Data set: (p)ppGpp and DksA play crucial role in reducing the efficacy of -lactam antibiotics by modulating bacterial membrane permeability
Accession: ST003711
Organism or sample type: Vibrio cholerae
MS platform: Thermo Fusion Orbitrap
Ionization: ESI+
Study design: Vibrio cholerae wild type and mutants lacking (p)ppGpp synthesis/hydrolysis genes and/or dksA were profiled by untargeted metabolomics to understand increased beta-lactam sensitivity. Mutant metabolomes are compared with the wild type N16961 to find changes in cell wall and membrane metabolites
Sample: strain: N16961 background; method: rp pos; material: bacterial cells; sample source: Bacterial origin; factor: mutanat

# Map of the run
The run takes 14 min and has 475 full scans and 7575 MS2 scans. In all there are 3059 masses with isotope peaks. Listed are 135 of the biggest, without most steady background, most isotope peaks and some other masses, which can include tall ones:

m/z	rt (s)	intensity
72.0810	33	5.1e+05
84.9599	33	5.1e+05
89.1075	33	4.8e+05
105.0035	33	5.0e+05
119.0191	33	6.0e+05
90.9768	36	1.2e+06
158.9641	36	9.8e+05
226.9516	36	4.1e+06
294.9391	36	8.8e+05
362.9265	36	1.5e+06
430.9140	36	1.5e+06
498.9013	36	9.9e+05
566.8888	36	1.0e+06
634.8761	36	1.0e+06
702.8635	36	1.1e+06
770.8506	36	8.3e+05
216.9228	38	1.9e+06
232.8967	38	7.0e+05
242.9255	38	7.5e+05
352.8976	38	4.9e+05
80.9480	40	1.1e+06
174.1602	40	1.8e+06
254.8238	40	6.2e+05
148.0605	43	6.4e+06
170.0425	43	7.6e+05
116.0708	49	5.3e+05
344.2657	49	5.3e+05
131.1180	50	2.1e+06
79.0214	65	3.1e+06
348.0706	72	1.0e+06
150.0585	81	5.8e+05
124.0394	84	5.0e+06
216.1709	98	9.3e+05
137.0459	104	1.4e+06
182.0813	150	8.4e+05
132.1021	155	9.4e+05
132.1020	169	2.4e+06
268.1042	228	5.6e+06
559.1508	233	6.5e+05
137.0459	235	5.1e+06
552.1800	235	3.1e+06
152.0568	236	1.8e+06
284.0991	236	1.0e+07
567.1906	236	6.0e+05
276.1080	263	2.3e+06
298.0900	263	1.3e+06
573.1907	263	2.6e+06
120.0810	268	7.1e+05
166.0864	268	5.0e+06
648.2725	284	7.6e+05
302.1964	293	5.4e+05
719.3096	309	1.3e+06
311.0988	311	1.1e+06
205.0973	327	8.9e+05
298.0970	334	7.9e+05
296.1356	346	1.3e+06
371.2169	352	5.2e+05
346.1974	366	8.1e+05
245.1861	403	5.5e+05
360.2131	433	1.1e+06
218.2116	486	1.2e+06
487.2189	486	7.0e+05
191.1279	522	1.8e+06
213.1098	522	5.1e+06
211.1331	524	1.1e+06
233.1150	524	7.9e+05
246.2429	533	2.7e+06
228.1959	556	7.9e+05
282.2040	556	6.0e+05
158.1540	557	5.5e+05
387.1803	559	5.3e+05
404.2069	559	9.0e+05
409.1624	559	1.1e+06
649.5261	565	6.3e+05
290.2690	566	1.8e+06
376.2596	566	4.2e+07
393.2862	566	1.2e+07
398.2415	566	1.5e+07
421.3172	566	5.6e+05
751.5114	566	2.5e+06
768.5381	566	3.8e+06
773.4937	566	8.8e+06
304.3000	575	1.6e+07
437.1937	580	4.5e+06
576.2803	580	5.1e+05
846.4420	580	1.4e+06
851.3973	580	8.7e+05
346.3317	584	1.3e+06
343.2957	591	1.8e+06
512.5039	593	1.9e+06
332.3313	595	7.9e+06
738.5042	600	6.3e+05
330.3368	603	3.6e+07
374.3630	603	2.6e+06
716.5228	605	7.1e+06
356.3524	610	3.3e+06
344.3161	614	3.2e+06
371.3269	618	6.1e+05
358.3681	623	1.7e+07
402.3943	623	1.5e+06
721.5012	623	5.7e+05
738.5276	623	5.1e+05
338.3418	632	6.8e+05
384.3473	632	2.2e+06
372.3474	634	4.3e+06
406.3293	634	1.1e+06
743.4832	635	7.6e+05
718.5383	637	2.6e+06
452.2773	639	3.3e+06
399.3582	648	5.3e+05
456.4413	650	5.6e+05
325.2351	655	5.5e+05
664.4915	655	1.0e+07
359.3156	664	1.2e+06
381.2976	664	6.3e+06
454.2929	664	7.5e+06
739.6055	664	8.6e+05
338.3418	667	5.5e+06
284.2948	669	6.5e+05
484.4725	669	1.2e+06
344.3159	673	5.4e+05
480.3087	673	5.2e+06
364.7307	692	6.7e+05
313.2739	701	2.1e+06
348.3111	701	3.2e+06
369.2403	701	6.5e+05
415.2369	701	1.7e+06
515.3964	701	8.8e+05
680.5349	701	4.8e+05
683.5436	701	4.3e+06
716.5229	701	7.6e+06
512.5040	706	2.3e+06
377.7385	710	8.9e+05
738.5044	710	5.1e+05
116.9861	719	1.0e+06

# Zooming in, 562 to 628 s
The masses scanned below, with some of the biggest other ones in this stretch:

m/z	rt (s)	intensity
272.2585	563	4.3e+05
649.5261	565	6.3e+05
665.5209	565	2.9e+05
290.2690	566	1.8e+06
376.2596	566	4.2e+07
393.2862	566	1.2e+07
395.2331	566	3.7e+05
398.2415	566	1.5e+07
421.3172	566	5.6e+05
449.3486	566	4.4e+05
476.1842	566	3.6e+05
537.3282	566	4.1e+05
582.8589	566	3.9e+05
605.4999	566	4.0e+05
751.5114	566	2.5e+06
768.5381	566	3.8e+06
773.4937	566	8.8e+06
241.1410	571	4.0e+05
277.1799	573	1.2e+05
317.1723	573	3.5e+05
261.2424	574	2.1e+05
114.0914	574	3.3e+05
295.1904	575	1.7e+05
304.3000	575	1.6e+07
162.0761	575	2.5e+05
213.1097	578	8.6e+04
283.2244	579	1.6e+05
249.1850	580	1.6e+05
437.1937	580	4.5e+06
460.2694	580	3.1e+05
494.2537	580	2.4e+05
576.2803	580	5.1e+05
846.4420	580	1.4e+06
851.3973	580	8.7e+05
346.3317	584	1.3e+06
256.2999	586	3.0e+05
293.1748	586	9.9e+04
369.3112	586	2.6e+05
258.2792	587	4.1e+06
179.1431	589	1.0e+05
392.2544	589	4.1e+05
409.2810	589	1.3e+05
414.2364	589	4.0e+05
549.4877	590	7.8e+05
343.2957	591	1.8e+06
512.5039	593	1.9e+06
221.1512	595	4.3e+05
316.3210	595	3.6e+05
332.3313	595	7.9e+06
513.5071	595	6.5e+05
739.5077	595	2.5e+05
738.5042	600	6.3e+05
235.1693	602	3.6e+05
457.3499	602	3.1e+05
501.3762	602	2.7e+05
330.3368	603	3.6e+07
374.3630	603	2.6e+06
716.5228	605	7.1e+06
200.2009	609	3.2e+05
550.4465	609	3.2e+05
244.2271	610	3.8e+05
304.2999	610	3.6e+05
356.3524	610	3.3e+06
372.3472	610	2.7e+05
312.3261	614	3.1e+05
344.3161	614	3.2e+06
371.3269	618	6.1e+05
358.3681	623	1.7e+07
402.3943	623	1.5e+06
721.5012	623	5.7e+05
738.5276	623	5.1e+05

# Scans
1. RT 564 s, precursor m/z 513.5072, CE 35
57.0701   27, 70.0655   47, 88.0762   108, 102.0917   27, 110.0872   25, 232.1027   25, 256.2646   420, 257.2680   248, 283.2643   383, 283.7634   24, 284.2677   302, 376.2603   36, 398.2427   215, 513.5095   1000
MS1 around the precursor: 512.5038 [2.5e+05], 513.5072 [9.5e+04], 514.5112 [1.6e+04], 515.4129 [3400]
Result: Ion formula C32H66NO3+; adduct and structure open. What was isolated is the M+1 isotope of that ion.

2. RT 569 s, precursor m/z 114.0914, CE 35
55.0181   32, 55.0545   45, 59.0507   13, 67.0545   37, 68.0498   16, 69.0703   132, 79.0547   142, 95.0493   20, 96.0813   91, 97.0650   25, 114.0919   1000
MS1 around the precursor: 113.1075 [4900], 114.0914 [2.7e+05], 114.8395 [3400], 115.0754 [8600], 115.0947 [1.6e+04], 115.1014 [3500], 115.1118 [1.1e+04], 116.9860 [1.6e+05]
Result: Ion formula C6H12NO+; adduct and structure open.
Peak assignments:
- 114.0919: C6H12NO+ precursor
- 97.0650: C6H9O+ loss of NH3
- 96.0813: C6H10N+ loss of H2O
- 79.0547: C6H7+ loss of H2O + NH3
- 69.0703: C5H9+ loss of CH3NO
- 68.0498: C4H6N+ loss of C2H6O
- 67.0545: C5H7+ loss of CH5NO
- 55.0545: C4H7+ loss of C2H5NO
- 55.0181: C3H3O+ loss of C3H9N

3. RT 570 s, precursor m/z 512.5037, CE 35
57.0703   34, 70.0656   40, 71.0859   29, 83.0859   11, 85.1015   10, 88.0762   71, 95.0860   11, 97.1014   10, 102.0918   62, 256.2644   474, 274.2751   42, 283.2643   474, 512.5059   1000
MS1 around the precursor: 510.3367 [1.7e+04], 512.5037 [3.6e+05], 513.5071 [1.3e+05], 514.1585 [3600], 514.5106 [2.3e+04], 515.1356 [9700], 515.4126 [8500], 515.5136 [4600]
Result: Ion formula C32H66NO3+; adduct and structure open.
Peak assignments:
- 512.5059: C32H66NO3+ precursor
- 283.2643: C18H35O2+
- 274.2751: C16H36NO2+
- 256.2644: C16H34NO+
- 102.0918: C5H12NO+
- 88.0762: C4H10NO+
- 71.0859: C5H11+
- 70.0656: C4H8N+
- 57.0703: C4H9+

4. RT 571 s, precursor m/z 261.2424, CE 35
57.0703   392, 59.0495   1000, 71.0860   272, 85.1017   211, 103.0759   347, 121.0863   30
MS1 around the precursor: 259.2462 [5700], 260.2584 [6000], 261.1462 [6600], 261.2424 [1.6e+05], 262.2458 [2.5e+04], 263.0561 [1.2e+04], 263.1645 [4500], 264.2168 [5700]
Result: Likely formula C15H32O3 ([M+H]+, ion C15H33O3+).
Possible structures for C15H32O3 [M+H]+ (probability):
- 1-[2-(2-methoxyethoxy)ethoxy]decane, CCCCCCCCCCOCCOCCOC, p=45%
- none of these, p=55%
Peak assignments:
- 103.0759: C5H11O2+ loss of C10H22O
- 85.1017: C6H13+ loss of C9H20O3
- 71.0860: C5H11+ loss of C10H22O3
- 59.0495: C3H7O+
- 57.0703: C4H9+

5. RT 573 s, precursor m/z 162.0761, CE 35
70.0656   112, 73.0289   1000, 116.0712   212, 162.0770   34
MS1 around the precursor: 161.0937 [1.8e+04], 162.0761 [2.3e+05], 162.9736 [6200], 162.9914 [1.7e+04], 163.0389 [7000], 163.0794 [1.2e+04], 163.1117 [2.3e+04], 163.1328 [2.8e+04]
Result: Ion formula C6H12NO4+; adduct and structure open.
Peak assignments:
- 162.0770: C6H12NO4+ precursor
- 116.0712: C5H10NO2+ loss of CH2O2
- 73.0289: C3H5O2+ loss of C3H7NO2
- 70.0656: C4H8N+ loss of C2H4O4

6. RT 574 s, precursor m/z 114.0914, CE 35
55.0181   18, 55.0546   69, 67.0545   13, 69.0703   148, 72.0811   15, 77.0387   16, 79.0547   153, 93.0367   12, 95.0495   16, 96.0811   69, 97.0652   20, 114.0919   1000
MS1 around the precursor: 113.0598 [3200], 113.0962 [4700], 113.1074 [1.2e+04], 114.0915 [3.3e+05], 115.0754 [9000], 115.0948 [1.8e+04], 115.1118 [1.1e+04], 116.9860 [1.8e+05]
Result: Ion formula C6H12NO+; adduct and structure open.
Peak assignments:
- 114.0919: C6H12NO+ precursor
- 97.0652: C6H9O+ loss of NH3
- 96.0811: C6H10N+ loss of H2O
- 79.0547: C6H7+ loss of H2O + NH3
- 72.0811: C4H10N+ loss of C2H2O
- 69.0703: C5H9+ loss of CH3NO
- 67.0545: C5H7+ loss of CH5NO
- 55.0546: C4H7+ loss of C2H5NO
- 55.0181: C3H3O+ loss of C3H9N

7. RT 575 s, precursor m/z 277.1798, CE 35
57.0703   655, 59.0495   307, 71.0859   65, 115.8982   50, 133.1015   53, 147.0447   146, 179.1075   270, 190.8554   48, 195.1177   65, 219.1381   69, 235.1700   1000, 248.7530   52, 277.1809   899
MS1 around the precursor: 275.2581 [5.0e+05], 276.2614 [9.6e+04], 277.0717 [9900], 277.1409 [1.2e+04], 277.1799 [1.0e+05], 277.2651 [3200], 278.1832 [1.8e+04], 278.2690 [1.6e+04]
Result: Ion formula C17H25O3+; adduct and structure open.
Peak assignments:
- 277.1809: C17H25O3+ precursor
- 235.1700: C15H23O2+ loss of C2H2O
- 219.1381: C14H19O2+ loss of C3H6O
- 195.1177: C15H15+
- 179.1075: C11H15O2+ loss of C6H10O
- 147.0447: C9H7O2+ loss of C8H18O
- 133.1015: C10H13+ loss of C7H12O3
- 71.0859: C5H11+
- 59.0495: C3H7O+
- 57.0703: C4H9+

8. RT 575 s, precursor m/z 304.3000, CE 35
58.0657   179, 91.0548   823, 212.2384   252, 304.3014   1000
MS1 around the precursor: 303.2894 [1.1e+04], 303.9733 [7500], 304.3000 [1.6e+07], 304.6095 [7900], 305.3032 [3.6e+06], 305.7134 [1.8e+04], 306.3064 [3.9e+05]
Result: [M]+ of C21H38N: Benzododecinium, CCCCCCCCCCCC[N+](C)(C)Cc1ccccc1, or an isomer much like it. Likely class: Benzene and substituted derivatives.
Peak assignments:
- 304.3014: C21H38N+ precursor
- 212.2384: C14H30N+ loss of C7H8
- 91.0548: C7H7+
- 58.0657: C3H8N+

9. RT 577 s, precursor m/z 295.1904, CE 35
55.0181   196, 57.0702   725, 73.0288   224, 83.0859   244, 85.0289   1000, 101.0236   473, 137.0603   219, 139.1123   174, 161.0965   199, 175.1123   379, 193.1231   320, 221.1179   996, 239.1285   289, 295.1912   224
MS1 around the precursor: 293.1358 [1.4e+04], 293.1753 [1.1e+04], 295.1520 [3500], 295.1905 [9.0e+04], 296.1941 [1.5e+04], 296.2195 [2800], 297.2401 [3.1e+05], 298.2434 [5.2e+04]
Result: Likely formula C17H26O4 ([M+H]+, ion C17H27O4+).
Peak assignments:
- 295.1912: C17H27O4+ precursor
- 239.1285: C13H19O4+ loss of C4H8
- 221.1179: C13H17O3+ loss of C4H10O
- 193.1231: C12H17O2+ loss of C5H10O2
- 175.1123: C12H15O+ loss of C5H12O3
- 161.0965: C11H13O+ loss of C6H14O3
- 139.1123: C9H15O+ loss of C8H12O3
- 137.0603: C8H9O2+ loss of C9H18O2
- 101.0236: C4H5O3+ loss of C13H22O
- 85.0289: C4H5O2+
- 83.0859: C6H11+
- 73.0288: C3H5O2+
- 57.0702: C4H9+
- 55.0181: C3H3O+

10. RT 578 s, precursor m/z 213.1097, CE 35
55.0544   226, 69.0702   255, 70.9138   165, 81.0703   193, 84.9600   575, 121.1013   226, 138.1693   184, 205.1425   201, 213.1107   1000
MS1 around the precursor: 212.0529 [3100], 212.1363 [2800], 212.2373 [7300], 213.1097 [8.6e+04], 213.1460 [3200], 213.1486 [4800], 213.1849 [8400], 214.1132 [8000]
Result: Tentative composition C9H18NaO4+.

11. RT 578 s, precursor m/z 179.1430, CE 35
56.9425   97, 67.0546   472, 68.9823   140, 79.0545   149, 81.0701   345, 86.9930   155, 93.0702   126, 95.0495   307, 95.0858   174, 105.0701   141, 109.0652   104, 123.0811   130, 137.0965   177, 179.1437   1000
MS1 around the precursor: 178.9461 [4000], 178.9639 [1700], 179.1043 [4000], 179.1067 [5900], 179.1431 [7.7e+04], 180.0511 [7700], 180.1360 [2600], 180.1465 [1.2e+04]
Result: Ion formula C12H19O+; adduct and structure open.
Peak assignments:
- 179.1437: C12H19O+ precursor
- 137.0965: C9H13O+ loss of C3H6
- 123.0811: C8H11O+ loss of C4H8
- 109.0652: C7H9O+ loss of C5H10
- 105.0701: C8H9+ loss of C4H10O
- 95.0858: C7H11+ loss of C5H8O
- 95.0495: C6H7O+ loss of C6H12
- 93.0702: C7H9+ loss of C5H10O
- 81.0701: C6H9+ loss of C6H10O
- 79.0545: C6H7+ loss of C6H12O
- 67.0546: C5H7+ loss of C7H12O

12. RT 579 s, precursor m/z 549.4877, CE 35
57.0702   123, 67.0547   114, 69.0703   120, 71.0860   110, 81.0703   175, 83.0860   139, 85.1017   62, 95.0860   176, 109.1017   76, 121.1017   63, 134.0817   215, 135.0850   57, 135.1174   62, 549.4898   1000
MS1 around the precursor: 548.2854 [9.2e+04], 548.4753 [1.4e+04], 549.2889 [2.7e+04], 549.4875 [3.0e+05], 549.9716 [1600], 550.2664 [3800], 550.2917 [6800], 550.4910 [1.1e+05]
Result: Tentative composition C35H65O4+. Likely class: Glycerolipids.
Peak assignments:
- 549.4898: C35H65O4+ precursor
- 135.1174: C10H15+
- 121.1017: C9H13+
- 109.1017: C8H13+
- 95.0860: C7H11+
- 85.1017: C6H13+
- 83.0860: C6H11+
- 81.0703: C6H9+
- 71.0860: C5H11+
- 69.0703: C5H9+
- 67.0547: C5H7+
- 57.0702: C4H9+

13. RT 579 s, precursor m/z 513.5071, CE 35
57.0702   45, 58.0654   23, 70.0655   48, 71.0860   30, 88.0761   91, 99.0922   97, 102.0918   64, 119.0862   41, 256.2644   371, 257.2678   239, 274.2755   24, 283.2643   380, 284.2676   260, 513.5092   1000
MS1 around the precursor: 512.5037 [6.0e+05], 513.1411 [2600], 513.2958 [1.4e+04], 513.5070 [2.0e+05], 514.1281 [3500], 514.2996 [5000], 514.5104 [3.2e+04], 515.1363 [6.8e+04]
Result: Ion formula C32H66NO3+; adduct and structure open. What was isolated is the M+1 isotope of that ion.

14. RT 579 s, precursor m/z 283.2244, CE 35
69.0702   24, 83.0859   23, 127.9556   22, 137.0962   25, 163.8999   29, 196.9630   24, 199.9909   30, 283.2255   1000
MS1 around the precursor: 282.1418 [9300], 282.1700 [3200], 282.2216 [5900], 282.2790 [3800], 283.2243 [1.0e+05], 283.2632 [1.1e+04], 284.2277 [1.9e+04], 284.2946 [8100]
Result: Ion formula C15H32NaO3+; adduct and structure open. Another ion of the same compound would help confirm this.

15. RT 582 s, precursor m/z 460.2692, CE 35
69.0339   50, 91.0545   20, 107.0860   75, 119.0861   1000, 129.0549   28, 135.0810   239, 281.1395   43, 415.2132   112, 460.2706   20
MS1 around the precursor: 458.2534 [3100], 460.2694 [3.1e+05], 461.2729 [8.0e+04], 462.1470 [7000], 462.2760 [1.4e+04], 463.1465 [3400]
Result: Precursor ion composition C26H38NO6+; no structure assigned.
Peak assignments:
- 460.2706: C26H38NO6+ precursor
- 415.2132: C24H31O6+ loss of C2H7N
- 281.1395: C15H21O5+ loss of C11H17NO
- 135.0810: C9H11O+
- 119.0861: C9H11+
- 107.0860: C8H11+
- 69.0339: C4H5O+

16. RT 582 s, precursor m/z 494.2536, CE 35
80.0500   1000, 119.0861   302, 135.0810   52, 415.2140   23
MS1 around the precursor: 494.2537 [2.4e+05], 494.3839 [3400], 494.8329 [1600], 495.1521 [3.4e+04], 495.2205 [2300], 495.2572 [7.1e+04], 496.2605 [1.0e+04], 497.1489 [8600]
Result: Formula only (level 4): ion C29H36NO6+; adduct uncertain.
Peak assignments:
- 135.0810: C9H11O+
- 119.0861: C9H11+
- 80.0500: C5H6N+

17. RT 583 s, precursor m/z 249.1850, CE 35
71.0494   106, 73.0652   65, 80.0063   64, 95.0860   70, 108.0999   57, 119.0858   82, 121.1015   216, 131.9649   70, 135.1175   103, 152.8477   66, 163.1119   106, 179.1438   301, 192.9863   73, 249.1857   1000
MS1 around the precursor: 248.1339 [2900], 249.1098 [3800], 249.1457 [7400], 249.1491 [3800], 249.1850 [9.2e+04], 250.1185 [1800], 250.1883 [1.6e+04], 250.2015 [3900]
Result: Ion formula C16H25O2+; adduct and structure open.
Possible structures for C16H24O2 [M+H]+ (probability):
- C=C(C(=O)OC)C1CCC2(C)CCCC(C)=C2C1, p=13%
- Methyl artemisinate, C=C(C(=O)OC)C1CCC(C)C2CCC(C)=CC12, p=3%
- none of these, p=84%
Peak assignments:
- 249.1857: C16H25O2+ precursor
- 179.1438: C12H19O+ loss of C4H6O
- 163.1119: C11H15O+ loss of C5H10O
- 135.1175: C10H15+ loss of C6H10O2
- 121.1015: C9H13+ loss of C7H12O2
- 119.0858: C9H11+ loss of C7H14O2
- 95.0860: C7H11+ loss of C9H14O2
- 73.0652: C4H9O+ loss of C12H16O
- 71.0494: C4H7O+ loss of C12H18O

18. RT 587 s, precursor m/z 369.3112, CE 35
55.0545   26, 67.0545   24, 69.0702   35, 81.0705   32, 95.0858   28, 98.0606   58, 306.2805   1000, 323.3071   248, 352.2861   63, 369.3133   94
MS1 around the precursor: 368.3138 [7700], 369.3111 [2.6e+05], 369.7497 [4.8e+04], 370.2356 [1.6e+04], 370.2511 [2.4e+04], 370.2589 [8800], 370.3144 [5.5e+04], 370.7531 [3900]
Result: Likely formula C21H40N2O3 ([M+H]+, ion C21H41N2O3+).
Peak assignments:
- 369.3133: C21H41N2O3+ precursor
- 352.2861: C21H38NO3+ loss of NH3
- 323.3071: C20H39N2O+ loss of CH2O2
- 306.2805: C20H36NO+ loss of CH5NO2
- 98.0606: C5H8NO+

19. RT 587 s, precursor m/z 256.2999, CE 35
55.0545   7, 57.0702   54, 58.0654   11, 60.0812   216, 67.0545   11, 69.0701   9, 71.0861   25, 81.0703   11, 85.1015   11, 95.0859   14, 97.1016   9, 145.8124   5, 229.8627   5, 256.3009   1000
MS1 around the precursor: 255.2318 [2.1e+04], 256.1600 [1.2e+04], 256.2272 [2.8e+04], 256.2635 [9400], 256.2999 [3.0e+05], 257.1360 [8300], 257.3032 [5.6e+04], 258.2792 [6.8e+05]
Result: C17H38N, [M]+: Trimethyltetradecylammonium or an isomer (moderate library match). CCCCCCCCCCCCCC[N+](C)(C)C Chain isomers are possible.
Peak assignments:
- 256.3009: C17H38N+ precursor
- 85.1015: C6H13+ loss of C11H25N
- 71.0861: C5H11+ loss of C12H27N
- 69.0701: C5H9+
- 60.0812: C3H10N+ loss of C14H28
- 58.0654: C3H8N+ loss of C14H30
- 57.0702: C4H9+ loss of C13H29N
- 55.0545: C4H7+

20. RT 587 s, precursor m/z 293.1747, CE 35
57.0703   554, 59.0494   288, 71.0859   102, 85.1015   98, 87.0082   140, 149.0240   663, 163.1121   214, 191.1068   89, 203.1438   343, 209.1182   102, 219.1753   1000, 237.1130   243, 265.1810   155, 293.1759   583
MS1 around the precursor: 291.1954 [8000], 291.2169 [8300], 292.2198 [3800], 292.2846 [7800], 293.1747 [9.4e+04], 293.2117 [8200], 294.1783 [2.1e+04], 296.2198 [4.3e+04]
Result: Likely formula C17H24O4 ([M+H]+, ion C17H25O4+).
Peak assignments:
- 293.1759: C17H25O4+ precursor
- 265.1810: C16H25O3+ loss of CO
- 237.1130: C13H17O4+ loss of C4H8
- 219.1753: C15H23O+ loss of C2H2O3
- 209.1182: C12H17O3+ loss of C5H8O
- 203.1438: C14H19O+ loss of C3H6O3
- 191.1068: C12H15O2+ loss of C5H10O2
- 163.1121: C11H15O+ loss of C6H10O3
- 149.0240: C8H5O3+ loss of C9H20O
- 87.0082: C3H3O3+
- 85.1015: C6H13+
- 71.0859: C5H11+
- 59.0494: C3H7O+
- 57.0703: C4H9+

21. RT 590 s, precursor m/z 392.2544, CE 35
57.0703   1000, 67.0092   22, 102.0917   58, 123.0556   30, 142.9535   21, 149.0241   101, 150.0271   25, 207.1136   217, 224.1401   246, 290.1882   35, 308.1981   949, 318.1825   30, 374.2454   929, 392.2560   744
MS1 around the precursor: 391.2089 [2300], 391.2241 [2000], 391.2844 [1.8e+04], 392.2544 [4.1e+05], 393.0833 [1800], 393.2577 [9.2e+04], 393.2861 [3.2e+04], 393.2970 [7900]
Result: Tentative composition C21H34N3O4+.
Peak assignments:
- 392.2560: C21H34N3O4+ precursor
- 374.2454: C21H32N3O3+ loss of H2O
- 308.1981: C16H26N3O3+ loss of C5H8O
- 224.1401: C11H18N3O2+ loss of C10H16O2
- 207.1136: C11H15N2O2+ loss of C10H19NO2
- 149.0241: C8H5O3+
- 102.0917: C5H12NO+
- 57.0703: C4H9+

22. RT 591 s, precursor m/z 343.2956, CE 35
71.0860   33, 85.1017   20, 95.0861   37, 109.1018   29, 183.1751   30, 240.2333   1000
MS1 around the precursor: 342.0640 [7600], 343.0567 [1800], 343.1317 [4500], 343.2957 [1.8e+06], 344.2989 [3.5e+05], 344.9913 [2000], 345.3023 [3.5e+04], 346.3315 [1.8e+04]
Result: Neutral formula C19H38N2O3 ([M+H]+); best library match Lauramidopropyl betaine, SMILES C(CCCCC)CCCCCC(=O)NCCC[N+](C)(C)CC(=O)[O-]. Chain, branch and double-bond positions are not determined.
Peak assignments:
- 240.2333: C15H30NO+ loss of C4H9NO2
- 183.1751: C12H23O+ loss of C7H16N2O2
- 109.1018: C8H13+
- 95.0861: C7H11+
- 85.1017: C6H13+
- 71.0860: C5H11+

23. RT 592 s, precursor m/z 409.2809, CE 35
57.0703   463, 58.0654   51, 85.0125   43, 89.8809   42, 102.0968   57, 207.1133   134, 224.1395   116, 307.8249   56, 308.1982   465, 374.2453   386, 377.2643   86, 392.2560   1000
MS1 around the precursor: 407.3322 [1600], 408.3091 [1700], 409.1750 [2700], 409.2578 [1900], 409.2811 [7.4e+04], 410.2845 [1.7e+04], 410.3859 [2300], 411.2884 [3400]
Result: Comes out with scan 21, and the two masses fit one molecule, C21H33N3O4, as [M+H]+ there and [M+NH4]+ here. So this ion is probably C21H37N4O4+.
Possible structures for C21H33N3O4 [M+NH4]+ (probability):
- CC(C)(C)C(=O)Nc1cc(NC(=O)C(C)(C)C)c(O)c(NC(=O)C(C)(C)C)c1 (in silico), p=17%
- none of these, p=83%
Peak assignments:
- 392.2560: C21H34N3O4+ loss of NH3
- 374.2453: C21H32N3O3+ loss of H2O + NH3
- 308.1982: C16H26N3O3+ loss of C5H11NO
- 224.1395: C11H18N3O2+ loss of C10H19NO2
- 207.1133: C11H15N2O2+
- 58.0654: C3H8N+
- 57.0703: C4H9+

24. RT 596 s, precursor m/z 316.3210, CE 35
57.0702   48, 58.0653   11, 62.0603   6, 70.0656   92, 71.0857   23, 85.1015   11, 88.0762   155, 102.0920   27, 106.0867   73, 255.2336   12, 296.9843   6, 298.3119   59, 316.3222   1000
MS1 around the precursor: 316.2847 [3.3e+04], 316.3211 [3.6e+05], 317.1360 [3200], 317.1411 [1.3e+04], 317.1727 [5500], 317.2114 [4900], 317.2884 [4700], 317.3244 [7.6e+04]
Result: Ion formula C19H42NO2+; adduct and structure open.
Peak assignments:
- 316.3222: C19H42NO2+ precursor
- 298.3119: C19H40NO+ loss of H2O
- 85.1015: C6H13+
- 71.0857: C5H11+
- 57.0702: C4H9+

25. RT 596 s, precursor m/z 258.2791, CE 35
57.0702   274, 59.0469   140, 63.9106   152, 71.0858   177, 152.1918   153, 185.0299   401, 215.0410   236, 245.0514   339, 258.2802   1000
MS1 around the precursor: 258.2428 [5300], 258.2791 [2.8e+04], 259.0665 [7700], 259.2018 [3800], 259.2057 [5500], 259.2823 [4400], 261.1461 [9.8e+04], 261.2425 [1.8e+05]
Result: Tentative composition C16H36NO+.

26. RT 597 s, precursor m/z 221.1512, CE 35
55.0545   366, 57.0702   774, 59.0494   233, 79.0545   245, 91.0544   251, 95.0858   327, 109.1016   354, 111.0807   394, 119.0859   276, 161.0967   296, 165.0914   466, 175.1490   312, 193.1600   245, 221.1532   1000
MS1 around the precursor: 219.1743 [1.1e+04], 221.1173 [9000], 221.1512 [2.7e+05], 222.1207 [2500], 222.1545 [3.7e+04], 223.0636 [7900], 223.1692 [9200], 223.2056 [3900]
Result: Ion formula C12H22NaO2+; adduct and structure open. Likely class: Lactones. Another ion of the same compound would help confirm this.
Peak assignments:
- 221.1532: C12H22NaO2+ precursor
- 119.0859: C9H11+
- 111.0807: C7H11O+ loss of C5H11NaO
- 109.1016: C8H13+ loss of C4H9NaO2
- 95.0858: C7H11+ loss of C5H11NaO2
- 91.0544: C7H7+
- 79.0545: C6H7+
- 59.0494: C3H7O+ loss of C9H15NaO
- 57.0702: C4H9+ loss of C8H13NaO2
- 55.0545: C4H7+ loss of C8H15NaO2

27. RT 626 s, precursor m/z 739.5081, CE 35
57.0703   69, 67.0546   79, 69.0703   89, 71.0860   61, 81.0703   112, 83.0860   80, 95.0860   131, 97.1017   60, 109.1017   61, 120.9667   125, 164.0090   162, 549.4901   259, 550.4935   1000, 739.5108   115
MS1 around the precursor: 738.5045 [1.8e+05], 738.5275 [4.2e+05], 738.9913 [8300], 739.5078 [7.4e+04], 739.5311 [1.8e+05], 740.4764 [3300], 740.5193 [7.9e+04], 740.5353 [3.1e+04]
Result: Tentative composition C39H74NNaO8P+. What was isolated is the M+1 isotope of that ion. The spectrum may be mixed.

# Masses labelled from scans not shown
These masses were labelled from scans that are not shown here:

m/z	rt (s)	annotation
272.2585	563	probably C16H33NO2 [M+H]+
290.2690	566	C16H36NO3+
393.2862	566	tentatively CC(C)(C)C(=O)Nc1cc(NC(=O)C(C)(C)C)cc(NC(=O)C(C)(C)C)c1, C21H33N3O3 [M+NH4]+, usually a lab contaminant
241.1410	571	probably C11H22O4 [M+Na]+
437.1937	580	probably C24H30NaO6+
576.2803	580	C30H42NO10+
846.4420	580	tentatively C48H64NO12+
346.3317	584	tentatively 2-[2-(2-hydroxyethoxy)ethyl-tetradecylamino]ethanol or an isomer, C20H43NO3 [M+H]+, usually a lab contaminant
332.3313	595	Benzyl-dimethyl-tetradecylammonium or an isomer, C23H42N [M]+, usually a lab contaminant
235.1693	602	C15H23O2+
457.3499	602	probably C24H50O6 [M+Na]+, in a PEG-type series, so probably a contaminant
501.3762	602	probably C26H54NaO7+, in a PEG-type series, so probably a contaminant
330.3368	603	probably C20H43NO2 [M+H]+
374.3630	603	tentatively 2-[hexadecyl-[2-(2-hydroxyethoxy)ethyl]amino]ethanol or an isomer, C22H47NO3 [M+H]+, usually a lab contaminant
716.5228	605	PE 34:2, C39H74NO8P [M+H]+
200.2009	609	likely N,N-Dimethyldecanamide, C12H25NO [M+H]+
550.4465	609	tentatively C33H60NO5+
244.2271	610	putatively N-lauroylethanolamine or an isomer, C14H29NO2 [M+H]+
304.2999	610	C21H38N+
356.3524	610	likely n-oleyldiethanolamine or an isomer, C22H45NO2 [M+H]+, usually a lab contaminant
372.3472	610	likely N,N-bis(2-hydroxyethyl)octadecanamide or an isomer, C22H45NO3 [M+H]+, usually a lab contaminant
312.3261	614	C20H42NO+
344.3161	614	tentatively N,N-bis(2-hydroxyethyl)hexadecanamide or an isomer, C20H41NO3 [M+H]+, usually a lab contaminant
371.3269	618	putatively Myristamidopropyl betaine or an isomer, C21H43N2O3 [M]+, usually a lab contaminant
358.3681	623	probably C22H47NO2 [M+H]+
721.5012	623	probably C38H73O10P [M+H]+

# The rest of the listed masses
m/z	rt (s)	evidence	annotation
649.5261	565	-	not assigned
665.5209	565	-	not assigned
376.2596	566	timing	probably [M+H]+ of the molecule that gives 393.2862 (C21H33N3O3), usually a lab contaminant
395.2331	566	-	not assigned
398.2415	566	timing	probably [M+Na]+ of the molecule that gives 393.2862 (C21H33N3O3), usually a lab contaminant
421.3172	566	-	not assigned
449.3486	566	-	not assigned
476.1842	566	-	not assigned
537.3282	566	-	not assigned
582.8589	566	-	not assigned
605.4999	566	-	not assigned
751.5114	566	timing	probably [2M+H]+ of the molecule that gives 393.2862 (C21H33N3O3), usually a lab contaminant
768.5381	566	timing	probably [2M+NH4]+ of the molecule that gives 393.2862 (C21H33N3O3), usually a lab contaminant
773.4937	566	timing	probably [2M+Na]+ of the molecule that gives 393.2862 (C21H33N3O3), usually a lab contaminant
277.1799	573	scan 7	C17H25O3+
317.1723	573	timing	probably [M+Na]+ of the molecule that gives 295.1904 (C17H26O4)
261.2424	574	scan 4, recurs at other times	probably C15H32O3 [M+H]+ (perhaps background, or a peak's tail)
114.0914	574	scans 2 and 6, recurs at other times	C6H12NO+ (perhaps background, or a peak's tail)
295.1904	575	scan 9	probably C17H26O4 [M+H]+
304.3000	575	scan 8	Benzododecinium or an isomer, C21H38N [M]+, usually a lab contaminant
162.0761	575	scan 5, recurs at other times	C6H12NO4+ (perhaps background, or a peak's tail)
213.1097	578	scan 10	tentatively C9H18NaO4+
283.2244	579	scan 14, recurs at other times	probably C15H32NaO3+ (perhaps background, or a peak's tail)
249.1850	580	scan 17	C16H25O2+
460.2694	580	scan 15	C26H38NO6+
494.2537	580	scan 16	C29H36NO6+
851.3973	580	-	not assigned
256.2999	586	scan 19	tentatively Trimethyltetradecylammonium or an isomer, C17H38N [M]+, usually a lab contaminant
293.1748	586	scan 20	probably C17H24O4 [M+H]+
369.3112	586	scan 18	probably C21H40N2O3 [M+H]+
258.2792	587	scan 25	tentatively C16H36NO+
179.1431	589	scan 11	C12H19O+
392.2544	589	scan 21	tentatively C21H34N3O4+, which with 414.2364 and 409.2810 fits [M+H]+ of C21H33N3O4
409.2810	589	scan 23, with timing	probably [M+NH4]+ of the molecule that gives 392.2544 (tentatively C21H33N3O4)
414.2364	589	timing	probably [M+Na]+ of the molecule that gives 392.2544 (tentatively C21H33N3O4)
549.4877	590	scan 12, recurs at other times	tentatively C35H65O4+ (perhaps background, or a peak's tail)
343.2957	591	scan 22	putatively Lauramidopropyl betaine or an isomer, C19H38N2O3 [M+H]+, usually a lab contaminant
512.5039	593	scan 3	C32H66NO3+
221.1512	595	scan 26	probably C12H22NaO2+
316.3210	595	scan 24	C19H42NO2+
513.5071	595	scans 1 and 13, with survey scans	probably an isotope peak of 512.5039
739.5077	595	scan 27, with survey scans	probably an isotope peak of 738.5042
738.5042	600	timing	probably [M+Na]+ of the molecule that gives 716.5228 (PE 34:2)
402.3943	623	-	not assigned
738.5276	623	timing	probably [M+NH4]+ of the molecule that gives 721.5012 (C38H73O10P)

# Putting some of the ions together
- At 566 s, 6 masses probably come from one molecule, tentatively CC(C)(C)C(=O)Nc1cc(NC(=O)C(C)(C)C)cc(NC(=O)C(C)(C)C)c1 (C21H33N3O3), usually a lab contaminant: 393.2862 [M+NH4]+, 376.2596 [M+H]+, 398.2415 [M+Na]+, 751.5114 [2M+H]+, 773.4937 [2M+Na]+ and 768.5381 [2M+NH4]+.
- At 575 s, 2 masses probably come from one molecule, C17H26O4: 295.1904 [M+H]+ and 317.1723 [M+Na]+.
- At 589 s, 3 masses probably come from one molecule, C21H33N3O4: 392.2544 [M+H]+, 414.2364 [M+Na]+ and 409.2810 [M+NH4]+.
- At 605 s, 2 masses probably come from one molecule, PE 34:2 (C39H74NO8P): 716.5228 [M+H]+ and 738.5042 [M+Na]+.
- At 623 s, 2 masses probably come from one molecule, C38H73O10P: 721.5012 [M+H]+ and 738.5276 [M+NH4]+.